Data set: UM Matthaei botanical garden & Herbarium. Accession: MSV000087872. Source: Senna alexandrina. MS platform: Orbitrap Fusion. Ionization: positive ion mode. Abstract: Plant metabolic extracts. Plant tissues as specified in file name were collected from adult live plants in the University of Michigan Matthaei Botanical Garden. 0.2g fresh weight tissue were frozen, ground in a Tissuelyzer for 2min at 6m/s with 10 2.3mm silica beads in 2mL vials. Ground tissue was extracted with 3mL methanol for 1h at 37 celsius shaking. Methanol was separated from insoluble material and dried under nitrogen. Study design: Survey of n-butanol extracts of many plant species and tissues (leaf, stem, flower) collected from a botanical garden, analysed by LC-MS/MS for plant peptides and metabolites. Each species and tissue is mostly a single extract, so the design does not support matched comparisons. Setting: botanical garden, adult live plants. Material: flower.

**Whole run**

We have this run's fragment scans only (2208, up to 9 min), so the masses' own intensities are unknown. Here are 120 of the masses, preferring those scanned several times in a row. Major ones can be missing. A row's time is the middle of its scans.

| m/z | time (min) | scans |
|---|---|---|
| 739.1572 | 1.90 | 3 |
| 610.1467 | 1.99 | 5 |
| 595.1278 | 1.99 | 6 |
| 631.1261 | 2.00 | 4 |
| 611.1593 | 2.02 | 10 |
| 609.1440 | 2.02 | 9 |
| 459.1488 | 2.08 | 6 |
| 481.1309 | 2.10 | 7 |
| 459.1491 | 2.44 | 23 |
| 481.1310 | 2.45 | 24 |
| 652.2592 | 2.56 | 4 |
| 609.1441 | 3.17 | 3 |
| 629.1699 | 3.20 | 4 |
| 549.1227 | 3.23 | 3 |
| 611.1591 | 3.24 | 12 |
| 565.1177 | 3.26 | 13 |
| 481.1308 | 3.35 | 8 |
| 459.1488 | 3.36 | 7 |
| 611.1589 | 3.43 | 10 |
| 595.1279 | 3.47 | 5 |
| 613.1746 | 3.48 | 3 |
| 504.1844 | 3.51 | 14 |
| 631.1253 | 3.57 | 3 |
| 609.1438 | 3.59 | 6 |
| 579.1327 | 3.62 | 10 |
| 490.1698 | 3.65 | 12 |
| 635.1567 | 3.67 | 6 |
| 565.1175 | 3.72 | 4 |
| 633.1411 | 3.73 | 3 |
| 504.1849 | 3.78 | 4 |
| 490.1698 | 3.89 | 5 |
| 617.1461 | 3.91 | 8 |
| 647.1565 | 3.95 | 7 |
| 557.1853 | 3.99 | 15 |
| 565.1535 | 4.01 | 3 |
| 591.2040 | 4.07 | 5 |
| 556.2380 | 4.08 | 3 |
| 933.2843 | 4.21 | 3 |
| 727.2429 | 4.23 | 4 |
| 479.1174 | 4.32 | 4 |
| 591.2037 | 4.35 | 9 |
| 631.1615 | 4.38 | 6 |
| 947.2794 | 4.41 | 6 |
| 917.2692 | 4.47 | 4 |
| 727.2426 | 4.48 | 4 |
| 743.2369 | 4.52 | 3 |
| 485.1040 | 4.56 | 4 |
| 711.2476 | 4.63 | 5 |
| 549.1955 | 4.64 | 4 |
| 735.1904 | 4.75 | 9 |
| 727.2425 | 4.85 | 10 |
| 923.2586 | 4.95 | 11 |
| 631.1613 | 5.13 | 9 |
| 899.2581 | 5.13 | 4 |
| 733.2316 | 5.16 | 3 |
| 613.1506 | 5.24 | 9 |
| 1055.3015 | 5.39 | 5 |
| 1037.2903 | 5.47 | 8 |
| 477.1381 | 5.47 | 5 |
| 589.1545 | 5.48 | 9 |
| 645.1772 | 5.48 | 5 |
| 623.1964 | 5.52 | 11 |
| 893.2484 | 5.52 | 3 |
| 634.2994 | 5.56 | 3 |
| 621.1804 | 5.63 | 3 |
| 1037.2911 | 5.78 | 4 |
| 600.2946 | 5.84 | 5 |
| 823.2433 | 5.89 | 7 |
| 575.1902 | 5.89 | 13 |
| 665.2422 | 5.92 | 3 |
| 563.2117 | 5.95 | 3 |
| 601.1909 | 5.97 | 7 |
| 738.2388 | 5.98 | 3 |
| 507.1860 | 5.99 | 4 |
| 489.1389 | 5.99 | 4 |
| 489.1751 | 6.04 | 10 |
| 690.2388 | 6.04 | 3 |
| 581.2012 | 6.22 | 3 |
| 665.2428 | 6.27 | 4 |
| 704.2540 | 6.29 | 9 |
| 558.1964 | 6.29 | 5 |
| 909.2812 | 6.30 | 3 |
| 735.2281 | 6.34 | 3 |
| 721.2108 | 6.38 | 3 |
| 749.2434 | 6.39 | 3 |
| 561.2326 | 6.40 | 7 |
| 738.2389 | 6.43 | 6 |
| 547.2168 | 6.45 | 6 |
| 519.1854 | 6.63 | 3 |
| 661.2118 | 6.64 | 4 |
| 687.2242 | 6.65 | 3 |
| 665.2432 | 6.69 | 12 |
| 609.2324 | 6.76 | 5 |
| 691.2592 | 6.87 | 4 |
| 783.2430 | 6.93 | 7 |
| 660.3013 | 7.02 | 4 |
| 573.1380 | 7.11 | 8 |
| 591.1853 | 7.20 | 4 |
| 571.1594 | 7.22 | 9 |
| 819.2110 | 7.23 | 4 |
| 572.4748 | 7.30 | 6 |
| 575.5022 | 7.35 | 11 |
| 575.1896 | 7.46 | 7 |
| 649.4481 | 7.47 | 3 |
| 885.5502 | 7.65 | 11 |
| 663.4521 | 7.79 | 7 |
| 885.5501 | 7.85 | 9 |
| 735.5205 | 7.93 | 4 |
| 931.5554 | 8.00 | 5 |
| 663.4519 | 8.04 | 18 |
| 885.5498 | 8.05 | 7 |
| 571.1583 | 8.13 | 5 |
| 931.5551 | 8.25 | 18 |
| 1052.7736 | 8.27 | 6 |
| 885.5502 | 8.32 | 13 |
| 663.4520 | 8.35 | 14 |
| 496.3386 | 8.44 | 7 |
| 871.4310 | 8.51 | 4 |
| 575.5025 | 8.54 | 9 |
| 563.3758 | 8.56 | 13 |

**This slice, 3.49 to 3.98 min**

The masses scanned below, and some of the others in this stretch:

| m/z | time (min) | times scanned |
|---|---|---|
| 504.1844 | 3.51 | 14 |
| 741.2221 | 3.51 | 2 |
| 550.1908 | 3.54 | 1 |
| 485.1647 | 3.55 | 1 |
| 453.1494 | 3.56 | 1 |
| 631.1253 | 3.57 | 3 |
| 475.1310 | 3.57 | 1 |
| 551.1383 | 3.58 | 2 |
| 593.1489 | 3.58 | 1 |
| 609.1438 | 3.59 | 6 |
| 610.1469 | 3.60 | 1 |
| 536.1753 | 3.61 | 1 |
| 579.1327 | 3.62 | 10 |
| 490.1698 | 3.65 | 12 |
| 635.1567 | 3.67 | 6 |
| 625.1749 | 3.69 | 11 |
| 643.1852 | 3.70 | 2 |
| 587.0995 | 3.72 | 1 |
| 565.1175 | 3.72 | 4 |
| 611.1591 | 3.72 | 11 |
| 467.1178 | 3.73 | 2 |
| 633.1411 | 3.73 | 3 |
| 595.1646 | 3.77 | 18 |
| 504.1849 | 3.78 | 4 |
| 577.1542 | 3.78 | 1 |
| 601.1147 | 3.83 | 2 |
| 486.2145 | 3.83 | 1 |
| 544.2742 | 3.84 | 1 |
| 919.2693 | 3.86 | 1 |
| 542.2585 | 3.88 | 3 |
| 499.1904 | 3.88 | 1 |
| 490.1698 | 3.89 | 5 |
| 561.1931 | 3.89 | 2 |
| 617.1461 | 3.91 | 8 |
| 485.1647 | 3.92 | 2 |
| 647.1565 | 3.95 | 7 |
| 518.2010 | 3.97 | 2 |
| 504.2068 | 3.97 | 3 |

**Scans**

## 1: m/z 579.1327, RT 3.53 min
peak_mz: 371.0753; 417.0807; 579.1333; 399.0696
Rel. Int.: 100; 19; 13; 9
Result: Losses from the precursor: C6H10O5 to 417.0807. Candidate ion formulas, none certain: C26H27O15+, score 0.69. If right, neutral C26H26O15, [M+H]+. Assuming C26H27O15+: fragments: 417.0807 C20H17O10+, 399.0696 C20H15O9+, 371.0753 C19H15O8+.

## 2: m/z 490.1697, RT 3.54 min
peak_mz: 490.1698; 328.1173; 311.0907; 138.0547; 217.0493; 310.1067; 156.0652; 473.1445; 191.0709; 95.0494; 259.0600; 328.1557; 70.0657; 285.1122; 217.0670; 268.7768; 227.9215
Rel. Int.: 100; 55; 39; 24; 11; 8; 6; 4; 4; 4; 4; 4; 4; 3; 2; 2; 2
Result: Ion C24H28NO10+, likely [M+H]+ of C24H27NO10; structure open.
Assigned peaks:
70.0657 C4H8N+
95.0494 C6H7O+
138.0547 C7H8NO2+
156.0652 C7H10NO3+
191.0709 C11H11O3+
217.0493 C12H9O4+
259.0600 C14H11O5+
285.1122 C17H17O4+
310.1067 C18H16NO4+
311.0907 C18H15O5+
328.1173 C18H18NO5+
328.1557 C19H22NO4+
473.1445 C24H25O10+ loss of NH3
490.1698 C24H28NO10+ (precursor)

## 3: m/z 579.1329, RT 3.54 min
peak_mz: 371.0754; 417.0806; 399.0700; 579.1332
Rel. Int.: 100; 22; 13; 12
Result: Losses from the precursor: C6H10O5 to 417.0806, C6H12O6 to 399.0700. Candidate ion formulas, none certain: C26H27O15+, score 0.67; C24H28NaO15+, score 0.28. If right, neutral C26H26O15, [M+H]+. Assuming C26H27O15+: assigned product ions: 417.0806 C20H17O10+, 399.0700 C20H15O9+, 371.0754 C19H15O8+.

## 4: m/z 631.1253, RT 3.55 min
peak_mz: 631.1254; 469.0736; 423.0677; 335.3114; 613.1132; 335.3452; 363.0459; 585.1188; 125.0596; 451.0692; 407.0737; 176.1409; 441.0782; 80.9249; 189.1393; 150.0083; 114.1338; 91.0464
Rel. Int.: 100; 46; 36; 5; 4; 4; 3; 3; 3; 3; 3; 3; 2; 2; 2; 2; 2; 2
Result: Ion formula probably C27H28NaO16+.
Assigned peaks:
125.0596 C7H9O2+
407.0737 C20H16NaO8+
423.0677 C20H16NaO9+
441.0782 C20H18NaO10+
451.0692 C14H20NaO15+
469.0736 C21H18NaO11+
631.1254 C27H28NaO16+ (precursor)

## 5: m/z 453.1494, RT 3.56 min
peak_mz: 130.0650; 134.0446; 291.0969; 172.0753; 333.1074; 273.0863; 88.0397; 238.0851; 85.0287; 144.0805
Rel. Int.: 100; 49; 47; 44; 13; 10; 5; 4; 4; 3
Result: Ion C20H25N2O10+, likely [M+H]+ of C20H24N2O10; structure open. Likely class: Nucleoside and nucleotide analogues.
Structure candidates for C20H24N2O10 [M+H]+, most likely first:
O=C(O)CC(NC(=O)Cc1cn(C2OC(CO)C(O)C(O)C2O)c2ccccc12)C(=O)O (in silico): 0.16
none of these: 0.84
Assigned peaks:
88.0397 C3H6NO2+
130.0650 C9H8N+
134.0446 C4H8NO4+
172.0753 C11H10NO+
273.0863 C14H13N2O4+
291.0969 C14H15N2O5+
333.1074 C16H17N2O6+

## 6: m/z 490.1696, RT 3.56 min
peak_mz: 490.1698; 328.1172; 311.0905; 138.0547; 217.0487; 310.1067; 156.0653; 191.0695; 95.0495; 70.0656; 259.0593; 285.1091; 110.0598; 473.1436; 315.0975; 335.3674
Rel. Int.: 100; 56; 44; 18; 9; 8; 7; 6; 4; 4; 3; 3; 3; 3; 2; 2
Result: Ion C24H28NO10+, likely [M+H]+ of C24H27NO10; structure open.
Assigned peaks:
70.0656 C4H8N+
95.0495 C6H7O+
110.0598 C6H8NO+
138.0547 C7H8NO2+
156.0653 C7H10NO3+
191.0695 C11H11O3+
217.0487 C12H9O4+
259.0593 C14H11O5+
310.1067 C18H16NO4+
311.0905 C18H15O5+
328.1172 C18H18NO5+
473.1436 C24H25O10+ loss of NH3
490.1698 C24H28NO10+ (precursor)

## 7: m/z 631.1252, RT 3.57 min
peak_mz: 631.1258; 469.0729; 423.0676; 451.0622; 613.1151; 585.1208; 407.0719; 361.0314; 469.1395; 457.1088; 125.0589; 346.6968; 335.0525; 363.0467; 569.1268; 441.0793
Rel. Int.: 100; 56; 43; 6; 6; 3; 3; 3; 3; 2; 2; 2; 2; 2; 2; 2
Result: Ion formula probably C27H28NaO16+.
Assigned peaks:
361.0314 C18H10NaO7+
423.0676 C20H16NaO9+
451.0622 C21H16NaO10+
457.1088 C21H22NaO10+
469.0729 C21H18NaO11+
585.1208 C26H26NaO14+ loss of CH2O2
613.1151 C27H26NaO15+ loss of H2O
631.1258 C27H28NaO16+ (precursor)

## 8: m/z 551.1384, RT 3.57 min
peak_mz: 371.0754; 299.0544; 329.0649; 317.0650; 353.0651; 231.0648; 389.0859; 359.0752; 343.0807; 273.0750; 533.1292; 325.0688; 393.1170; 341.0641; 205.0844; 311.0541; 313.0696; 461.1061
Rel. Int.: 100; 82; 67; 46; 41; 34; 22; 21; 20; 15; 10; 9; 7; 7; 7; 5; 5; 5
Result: The ion is C25H27O14+. Likely class: Organooxygen compounds.
Assigned peaks:
231.0648 C13H11O4+
273.0750 C15H13O5+
299.0544 C16H11O6+
311.0541 C17H11O6+
313.0696 C17H13O6+
317.0650 C16H13O7+
329.0649 C17H13O7+
343.0807 C18H15O7+
353.0651 C19H13O7+
359.0752 C18H15O8+
371.0754 C19H15O8+
389.0859 C19H17O9+
393.1170 C19H21O9+
461.1061 C22H21O11+ loss of C3H6O3
533.1292 C25H25O13+ loss of H2O

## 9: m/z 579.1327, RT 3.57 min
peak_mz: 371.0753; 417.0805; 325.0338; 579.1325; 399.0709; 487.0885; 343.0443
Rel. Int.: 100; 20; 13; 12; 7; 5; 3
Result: Losses from the precursor: C6H10O5 to 417.0805. Candidate ion formulas, none certain: C24H28NaO15+, score 0.66; C26H27O15+, score 0.33. If right, neutral C24H28O15, [M+Na]+. Assuming C24H28NaO15+: fragments: 487.0885 C23H19O12+, 399.0709 C18H16NaO9+, 325.0338 C15H10NaO7+.

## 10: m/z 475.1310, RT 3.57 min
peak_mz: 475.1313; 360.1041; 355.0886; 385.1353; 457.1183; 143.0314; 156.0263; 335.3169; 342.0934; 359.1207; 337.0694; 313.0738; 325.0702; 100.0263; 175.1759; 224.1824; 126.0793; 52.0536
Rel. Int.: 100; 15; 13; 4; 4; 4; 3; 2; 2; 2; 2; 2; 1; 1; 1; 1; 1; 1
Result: Elutes with scan 5, and together they fit one molecule, C20H24N2O10, as [M+H]+ there and [M+Na]+ here. That would make the ion C20H24N2NaO10+.
Assigned peaks:
143.0314 C4H8NaO4+
156.0263 C4H7NNaO4+
355.0886 C16H16N2NaO6+
359.1207 C16H20N2NaO6+
360.1041 C16H19NNaO7+
475.1313 C20H24N2NaO10+ (precursor)

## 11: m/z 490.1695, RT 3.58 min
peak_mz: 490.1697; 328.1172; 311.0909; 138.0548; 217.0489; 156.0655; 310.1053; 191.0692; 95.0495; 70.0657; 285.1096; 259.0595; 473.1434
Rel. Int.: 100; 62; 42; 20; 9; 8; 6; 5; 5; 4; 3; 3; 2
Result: Ion C24H28NO10+, likely [M+H]+ of C24H27NO10; structure open.
Assigned peaks:
70.0657 C4H8N+
95.0495 C6H7O+
138.0548 C7H8NO2+
156.0655 C7H10NO3+
217.0489 C12H9O4+
259.0595 C14H11O5+
311.0909 C18H15O5+
328.1172 C18H18NO5+
490.1697 C24H28NO10+ (precursor)

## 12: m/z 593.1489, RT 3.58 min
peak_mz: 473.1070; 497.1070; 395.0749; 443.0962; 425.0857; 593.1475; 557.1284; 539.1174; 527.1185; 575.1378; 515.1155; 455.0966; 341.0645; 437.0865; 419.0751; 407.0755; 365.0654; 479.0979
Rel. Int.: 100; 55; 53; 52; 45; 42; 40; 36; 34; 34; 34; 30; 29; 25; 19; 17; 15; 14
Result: Ion C27H29O15+, likely [M+H]+ of C27H28O15; structure open.
Assigned peaks:
341.0645 C18H13O7+
365.0654 C20H13O7+
395.0749 C21H15O8+
425.0857 C22H17O9+
443.0962 C22H19O10+
455.0966 C23H19O10+
473.1070 C23H21O11+
479.0979 C25H19O10+
497.1070 C25H21O11+
527.1185 C26H23O12+
539.1174 C27H23O12+ loss of 3 H2O
557.1284 C27H25O13+ loss of 2 H2O
575.1378 C27H27O14+ loss of H2O
593.1475 C27H29O15+ (precursor)

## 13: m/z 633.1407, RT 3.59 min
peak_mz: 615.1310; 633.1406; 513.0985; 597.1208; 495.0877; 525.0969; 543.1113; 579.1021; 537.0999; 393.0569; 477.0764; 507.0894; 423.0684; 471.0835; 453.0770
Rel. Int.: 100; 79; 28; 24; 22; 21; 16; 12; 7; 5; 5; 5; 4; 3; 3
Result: The ion is C27H30NaO16+. Likely class: Flavonoids.
Assigned peaks:
393.0569 C19H14NaO8+
423.0684 C20H16NaO9+
495.0877 C23H20NaO11+
513.0985 C23H22NaO12+
615.1310 C27H28NaO15+ loss of H2O
633.1406 C27H30NaO16+ (precursor)

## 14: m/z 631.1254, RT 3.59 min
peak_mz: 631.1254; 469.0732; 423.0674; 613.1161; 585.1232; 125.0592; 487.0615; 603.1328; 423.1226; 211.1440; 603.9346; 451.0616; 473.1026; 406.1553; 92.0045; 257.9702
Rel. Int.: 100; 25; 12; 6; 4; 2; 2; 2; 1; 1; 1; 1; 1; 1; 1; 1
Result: Ion formula probably C27H28NaO16+.
Assigned peaks:
125.0592 C7H9O2+
423.0674 C20H16NaO9+
469.0732 C21H18NaO11+
585.1232 C26H26NaO14+ loss of CH2O2
603.1328 C26H28NaO15+ loss of CO
613.1161 C27H26NaO15+ loss of H2O
631.1254 C27H28NaO16+ (precursor)

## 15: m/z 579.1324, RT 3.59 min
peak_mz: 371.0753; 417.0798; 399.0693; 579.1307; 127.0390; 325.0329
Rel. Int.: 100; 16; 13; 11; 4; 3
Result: Losses from the precursor: C6H10O5 to 417.0798, C6H12O6 to 399.0693. Candidate ion formulas, none certain: C24H28NaO15+, score 0.82. If right, neutral C24H28O15, [M+Na]+. Assuming C24H28NaO15+: assigned product ions: 417.0798 C18H18NaO10+, 399.0693 C18H16NaO9+, 127.0390 C6H7O3+.

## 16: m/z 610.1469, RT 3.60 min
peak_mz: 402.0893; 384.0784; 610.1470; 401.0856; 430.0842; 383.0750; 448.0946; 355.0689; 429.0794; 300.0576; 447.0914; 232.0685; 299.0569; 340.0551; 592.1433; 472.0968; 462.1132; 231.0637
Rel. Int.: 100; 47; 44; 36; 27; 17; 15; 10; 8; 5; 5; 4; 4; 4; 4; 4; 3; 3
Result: Ion formula probably C27H29O16+. The selected precursor is its M+1 isotope peak.

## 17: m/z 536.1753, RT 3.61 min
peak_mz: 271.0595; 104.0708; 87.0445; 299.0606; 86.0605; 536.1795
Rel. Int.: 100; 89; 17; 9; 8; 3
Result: Ion formula probably C25H30NO12+.
Assigned peaks:
87.0445 C4H7O2+
271.0595 C15H11O5+
299.0606 C9H15O11+
536.1795 C25H30NO12+ (precursor)

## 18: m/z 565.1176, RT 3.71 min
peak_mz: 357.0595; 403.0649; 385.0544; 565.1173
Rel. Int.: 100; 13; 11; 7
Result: Ion formula probably C25H25O15+.
Assigned peaks:
357.0595 C18H13O8+
385.0544 C19H13O9+
403.0649 C19H15O10+
565.1173 C25H25O15+ (precursor)

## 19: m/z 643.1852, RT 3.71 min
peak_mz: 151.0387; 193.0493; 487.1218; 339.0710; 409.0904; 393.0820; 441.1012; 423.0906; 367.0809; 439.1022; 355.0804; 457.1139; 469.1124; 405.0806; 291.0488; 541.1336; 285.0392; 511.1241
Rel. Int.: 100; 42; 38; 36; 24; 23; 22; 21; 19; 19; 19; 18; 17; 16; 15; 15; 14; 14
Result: Ion C28H35O17+, likely [M+H]+ of C28H34O17; structure open.
Assigned peaks:
151.0387 C8H7O3+
193.0493 C10H9O4+
285.0392 C15H9O6+
291.0488 C14H11O7+
339.0710 C15H15O9+
355.0804 C19H15O7+
393.0820 C18H17O10+
405.0806 C19H17O10+
423.0906 C19H19O11+
441.1012 C19H21O12+
511.1241 C26H23O11+
541.1336 C27H25O12+

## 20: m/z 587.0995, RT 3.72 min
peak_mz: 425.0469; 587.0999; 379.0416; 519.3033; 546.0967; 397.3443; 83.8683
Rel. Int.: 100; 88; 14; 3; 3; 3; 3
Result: Ion formula probably C25H24NaO15+. Another ion of the same compound would help confirm this.
Assigned peaks:
379.0416 C18H12NaO8+
425.0469 C19H14NaO10+
587.0999 C25H24NaO15+ (precursor)

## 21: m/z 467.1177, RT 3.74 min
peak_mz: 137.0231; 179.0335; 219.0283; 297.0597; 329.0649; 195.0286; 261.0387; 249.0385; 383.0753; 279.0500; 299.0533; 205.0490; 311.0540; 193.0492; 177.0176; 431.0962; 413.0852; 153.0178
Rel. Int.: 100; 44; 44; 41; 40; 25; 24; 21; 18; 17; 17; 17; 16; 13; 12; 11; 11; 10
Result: Ion C21H23O12+, likely [M+H]+ of C21H22O12; structure open.
Assigned peaks:
137.0231 C7H5O3+
153.0178 C7H5O4+
177.0176 C9H5O4+
179.0335 C9H7O4+
193.0492 C10H9O4+
195.0286 C9H7O5+
205.0490 C11H9O4+
219.0283 C11H7O5+
249.0385 C12H9O6+
261.0387 C13H9O6+
279.0500 C13H11O7+
297.0597 C13H13O8+
329.0649 C17H13O7+
383.0753 C20H15O8+
413.0852 C21H17O9+ loss of 3 H2O
431.0962 C21H19O10+ loss of 2 H2O

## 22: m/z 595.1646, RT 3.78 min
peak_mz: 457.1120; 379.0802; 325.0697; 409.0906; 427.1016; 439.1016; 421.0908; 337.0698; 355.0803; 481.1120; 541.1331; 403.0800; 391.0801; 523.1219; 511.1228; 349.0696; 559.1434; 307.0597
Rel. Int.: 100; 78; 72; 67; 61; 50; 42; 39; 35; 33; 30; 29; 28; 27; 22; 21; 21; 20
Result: [M+H]+ of Vicenin 2 (C27H30O15); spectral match. OCC1OC(c2c(O)c(C3OC(CO)C(O)C(O)C3O)c3oc(-c4ccc(O)cc4)cc(=O)c3c2O)C(O)C(O)C1O.
Assigned peaks:
307.0597 C18H11O5+
325.0697 C18H13O6+
337.0698 C19H13O6+
355.0803 C19H15O7+
427.1016 C22H19O9+
457.1120 C23H21O10+
481.1120 C25H21O10+
511.1228 C26H23O11+
523.1219 C27H23O11+
541.1331 C27H25O12+ loss of 3 H2O
559.1434 C27H27O13+ loss of 2 H2O

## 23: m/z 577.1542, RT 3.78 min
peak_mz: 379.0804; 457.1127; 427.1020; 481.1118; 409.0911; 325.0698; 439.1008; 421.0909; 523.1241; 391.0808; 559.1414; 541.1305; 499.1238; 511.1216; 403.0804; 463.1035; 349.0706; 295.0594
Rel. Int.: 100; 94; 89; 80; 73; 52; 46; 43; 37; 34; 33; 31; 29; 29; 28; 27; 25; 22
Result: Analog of 5,7-dihydroxy-3-(4-hydroxyphenyl)-6,8-bis[3,4,5-trihydroxy-6-(hydroxymethyl)oxan-2-yl]chromen-4-one (O=c1c(-c2ccc(O)cc2)coc2c(C3OC(CO)C(O)C(O)C3O)c(O)c(C3OC(CO)C(O)C(O)C3O)c(O)c12); mass difference -18.0106, -H2O. 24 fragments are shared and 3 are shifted. Ion formula C27H29O14+. The formula is firmer than the structure.
Assigned peaks:
295.0594 C17H11O5+
325.0698 C18H13O6+
349.0706 C20H13O6+
379.0804 C21H15O7+
409.0911 C22H17O8+
427.1020 C22H19O9+
439.1008 C23H19O9+
457.1127 C23H21O10+
463.1035 C25H19O9+
481.1118 C25H21O10+
499.1238 C25H23O11+ loss of C2H6O3
511.1216 C26H23O11+
523.1241 C27H23O11+ loss of 3 H2O

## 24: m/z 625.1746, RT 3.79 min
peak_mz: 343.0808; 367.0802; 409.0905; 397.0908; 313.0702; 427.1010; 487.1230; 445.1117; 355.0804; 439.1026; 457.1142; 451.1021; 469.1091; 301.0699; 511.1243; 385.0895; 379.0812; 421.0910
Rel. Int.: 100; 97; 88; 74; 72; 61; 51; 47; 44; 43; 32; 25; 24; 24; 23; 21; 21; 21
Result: The ion is C28H33O16+.
Assigned peaks:
301.0699 C16H13O6+
313.0702 C17H13O6+
343.0808 C18H15O7+
355.0804 C19H15O7+
367.0802 C20H15O7+
397.0908 C21H17O8+
427.1010 C22H19O9+
445.1117 C22H21O10+
457.1142 C23H21O10+
487.1230 C24H23O11+
511.1243 C26H23O11+

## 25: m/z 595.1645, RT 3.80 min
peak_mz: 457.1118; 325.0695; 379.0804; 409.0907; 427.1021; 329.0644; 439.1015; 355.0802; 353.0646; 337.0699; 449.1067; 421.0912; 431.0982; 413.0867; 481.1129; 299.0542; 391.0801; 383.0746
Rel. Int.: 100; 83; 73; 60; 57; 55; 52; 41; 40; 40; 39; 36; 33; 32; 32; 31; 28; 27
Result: [M+H]+ of C27H30O15. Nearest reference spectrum Vicenin 2, O=c1cc(-c2ccc(O)cc2)oc2c(C3OC(CO)C(O)C(O)C3O)c(O)c(C3OC(CO)C(O)C(O)C3O)c(O)c12; the fit is partial, so an isomer is as likely.
Assigned peaks:
325.0695 C18H13O6+
337.0699 C19H13O6+
355.0802 C19H15O7+
427.1021 C22H19O9+
457.1118 C23H21O10+
481.1129 C25H21O10+

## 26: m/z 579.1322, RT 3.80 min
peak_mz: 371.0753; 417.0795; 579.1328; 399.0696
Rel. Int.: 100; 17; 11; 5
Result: Ion C26H27O15+, likely [M+H]+ of C26H26O15; structure open. This scan alone may not settle the call.
Assigned peaks:
371.0753 C19H15O8+
399.0696 C20H15O9+
579.1328 C26H27O15+ (precursor)

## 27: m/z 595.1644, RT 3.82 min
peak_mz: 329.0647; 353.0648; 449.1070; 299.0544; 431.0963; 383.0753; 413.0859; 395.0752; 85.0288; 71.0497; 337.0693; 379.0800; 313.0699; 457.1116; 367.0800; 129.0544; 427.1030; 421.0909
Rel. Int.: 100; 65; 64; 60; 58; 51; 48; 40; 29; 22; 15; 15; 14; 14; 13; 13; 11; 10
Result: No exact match. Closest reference: Neoeriocitrin, CC1OC(OC2C(Oc3cc(O)c4c(c3)OC(c3ccc(O)c(O)c3)CC4=O)OC(CO)C(O)C2O)C(O)C(O)C1O ([M+H-H2O]+ 579.1708), shifted by +15.9949 (+O). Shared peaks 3, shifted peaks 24. Ion formula C27H31O15+. Reads as an extra oxygen (hydroxylated or oxidized form). Treat the relationship as a lead only.
Assigned peaks:
71.0497 C4H7O+
85.0288 C4H5O2+
129.0544 C6H9O3+
299.0544 C16H11O6+
313.0699 C17H13O6+
329.0647 C17H13O7+
337.0693 C19H13O6+
353.0648 C19H13O7+
367.0800 C20H15O7+
383.0753 C20H15O8+
413.0859 C21H17O9+
431.0963 C21H19O10+
449.1070 C21H21O11+

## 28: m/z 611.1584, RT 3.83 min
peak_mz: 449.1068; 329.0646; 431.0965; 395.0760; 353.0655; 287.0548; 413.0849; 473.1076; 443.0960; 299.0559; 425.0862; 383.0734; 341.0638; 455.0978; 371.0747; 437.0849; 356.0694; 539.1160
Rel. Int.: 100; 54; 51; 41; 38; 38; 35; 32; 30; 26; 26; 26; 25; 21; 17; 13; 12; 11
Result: The ion is C27H31O16+.
Assigned peaks:
287.0548 C15H11O6+
299.0559 C16H11O6+
329.0646 C17H13O7+
353.0655 C19H13O7+
371.0747 C19H15O8+
431.0965 C21H19O10+
443.0960 C22H19O10+
449.1068 C21H21O11+
473.1076 C23H21O11+

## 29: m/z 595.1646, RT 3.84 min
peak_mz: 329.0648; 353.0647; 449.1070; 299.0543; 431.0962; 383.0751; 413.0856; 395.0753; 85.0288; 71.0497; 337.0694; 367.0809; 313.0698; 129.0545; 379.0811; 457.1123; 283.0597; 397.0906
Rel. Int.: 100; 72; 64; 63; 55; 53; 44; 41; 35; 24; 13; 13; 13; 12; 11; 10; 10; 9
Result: The ion is C27H31O15+.
Assigned peaks:
71.0497 C4H7O+
85.0288 C4H5O2+
129.0545 C6H9O3+
283.0597 C16H11O5+
299.0543 C16H11O6+
313.0698 C17H13O6+
329.0648 C17H13O7+
337.0694 C19H13O6+
353.0647 C19H13O7+
367.0809 C20H15O7+
383.0751 C20H15O8+
397.0906 C21H17O8+
413.0856 C21H17O9+
431.0962 C21H19O10+
449.1070 C21H21O11+
457.1123 C23H21O10+

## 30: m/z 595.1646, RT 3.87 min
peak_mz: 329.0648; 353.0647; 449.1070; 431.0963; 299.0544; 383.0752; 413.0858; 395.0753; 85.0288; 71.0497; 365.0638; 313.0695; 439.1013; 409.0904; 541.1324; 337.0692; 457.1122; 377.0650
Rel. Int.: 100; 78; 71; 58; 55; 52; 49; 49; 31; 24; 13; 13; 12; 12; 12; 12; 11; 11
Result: The ion is C27H31O15+.
Assigned peaks:
71.0497 C4H7O+
85.0288 C4H5O2+
299.0544 C16H11O6+
313.0695 C17H13O6+
329.0648 C17H13O7+
353.0647 C19H13O7+
383.0752 C20H15O8+
413.0858 C21H17O9+
431.0963 C21H19O10+
449.1070 C21H21O11+
457.1122 C23H21O10+
541.1324 C27H25O12+ loss of 3 H2O

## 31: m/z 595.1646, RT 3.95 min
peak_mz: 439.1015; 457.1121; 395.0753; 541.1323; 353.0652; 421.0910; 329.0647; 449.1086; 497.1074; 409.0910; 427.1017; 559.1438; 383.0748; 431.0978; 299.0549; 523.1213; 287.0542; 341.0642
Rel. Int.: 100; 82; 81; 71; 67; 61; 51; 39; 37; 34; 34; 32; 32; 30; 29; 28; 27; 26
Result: The ion is C27H31O15+.
Assigned peaks:
287.0542 C15H11O6+
299.0549 C16H11O6+
329.0647 C17H13O7+
341.0642 C18H13O7+
353.0652 C19H13O7+
383.0748 C20H15O8+
427.1017 C22H19O9+
431.0978 C21H19O10+
449.1086 C21H21O11+
457.1121 C23H21O10+
497.1074 C25H21O11+
523.1213 C27H23O11+
541.1323 C27H25O12+ loss of 3 H2O
559.1438 C27H27O13+ loss of 2 H2O

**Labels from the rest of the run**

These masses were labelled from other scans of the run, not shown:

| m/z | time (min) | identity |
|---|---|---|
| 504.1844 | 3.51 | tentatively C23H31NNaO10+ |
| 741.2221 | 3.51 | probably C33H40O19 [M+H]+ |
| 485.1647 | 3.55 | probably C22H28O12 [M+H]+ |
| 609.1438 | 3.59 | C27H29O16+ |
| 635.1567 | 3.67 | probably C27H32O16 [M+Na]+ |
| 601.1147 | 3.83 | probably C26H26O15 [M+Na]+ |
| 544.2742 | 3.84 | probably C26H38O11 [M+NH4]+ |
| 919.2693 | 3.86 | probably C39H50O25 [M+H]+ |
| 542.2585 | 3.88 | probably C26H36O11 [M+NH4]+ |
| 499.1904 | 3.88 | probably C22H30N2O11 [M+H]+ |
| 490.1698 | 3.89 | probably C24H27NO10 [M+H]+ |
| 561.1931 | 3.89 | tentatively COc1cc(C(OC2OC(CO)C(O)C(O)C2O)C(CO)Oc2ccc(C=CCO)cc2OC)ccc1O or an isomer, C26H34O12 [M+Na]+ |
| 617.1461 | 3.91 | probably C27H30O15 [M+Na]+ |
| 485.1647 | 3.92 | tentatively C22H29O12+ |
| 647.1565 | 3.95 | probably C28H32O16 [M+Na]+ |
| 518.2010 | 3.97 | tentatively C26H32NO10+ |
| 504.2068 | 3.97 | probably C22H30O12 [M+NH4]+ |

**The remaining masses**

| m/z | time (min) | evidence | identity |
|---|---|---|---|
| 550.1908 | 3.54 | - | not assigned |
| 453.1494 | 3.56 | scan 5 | probably C20H24N2O10 [M+H]+ |
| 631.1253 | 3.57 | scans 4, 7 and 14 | tentatively C27H28NaO16+ |
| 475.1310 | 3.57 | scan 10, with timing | probably [M+Na]+ of the molecule that gives 453.1494 (C20H24N2O10) |
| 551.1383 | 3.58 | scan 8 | C25H27O14+ |
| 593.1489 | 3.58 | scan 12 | probably C27H28O15 [M+H]+ |
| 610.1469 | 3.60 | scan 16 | perhaps an isotope peak of C27H29O16+ |
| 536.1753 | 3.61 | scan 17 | tentatively C25H30NO12+ |
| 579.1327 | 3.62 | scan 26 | probably C26H26O15 [M+H]+ |
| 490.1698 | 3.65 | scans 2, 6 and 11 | probably C24H27NO10 [M+H]+ |
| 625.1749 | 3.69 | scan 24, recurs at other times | C28H33O16+ (perhaps background, or a peak's tail) |
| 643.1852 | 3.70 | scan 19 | probably C28H34O17 [M+H]+ |
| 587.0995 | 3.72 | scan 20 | tentatively C25H24NaO15+ |
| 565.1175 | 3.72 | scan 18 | tentatively C25H25O15+ |
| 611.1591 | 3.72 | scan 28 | C27H31O16+ |
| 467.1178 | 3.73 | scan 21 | probably C21H22O12 [M+H]+ |
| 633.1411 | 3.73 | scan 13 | C27H30NaO16+ |
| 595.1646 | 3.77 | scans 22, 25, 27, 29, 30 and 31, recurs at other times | putatively Vicenin 2, C27H30O15 [M+H]+ (perhaps background, or a peak's tail) |
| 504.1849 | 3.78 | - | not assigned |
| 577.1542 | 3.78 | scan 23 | C27H29O14+ |
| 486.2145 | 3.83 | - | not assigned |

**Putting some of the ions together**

- At 3.56 min, 2 masses probably come from one molecule, C20H24N2O10: 453.1494 [M+H]+ and 475.1310 [M+Na]+.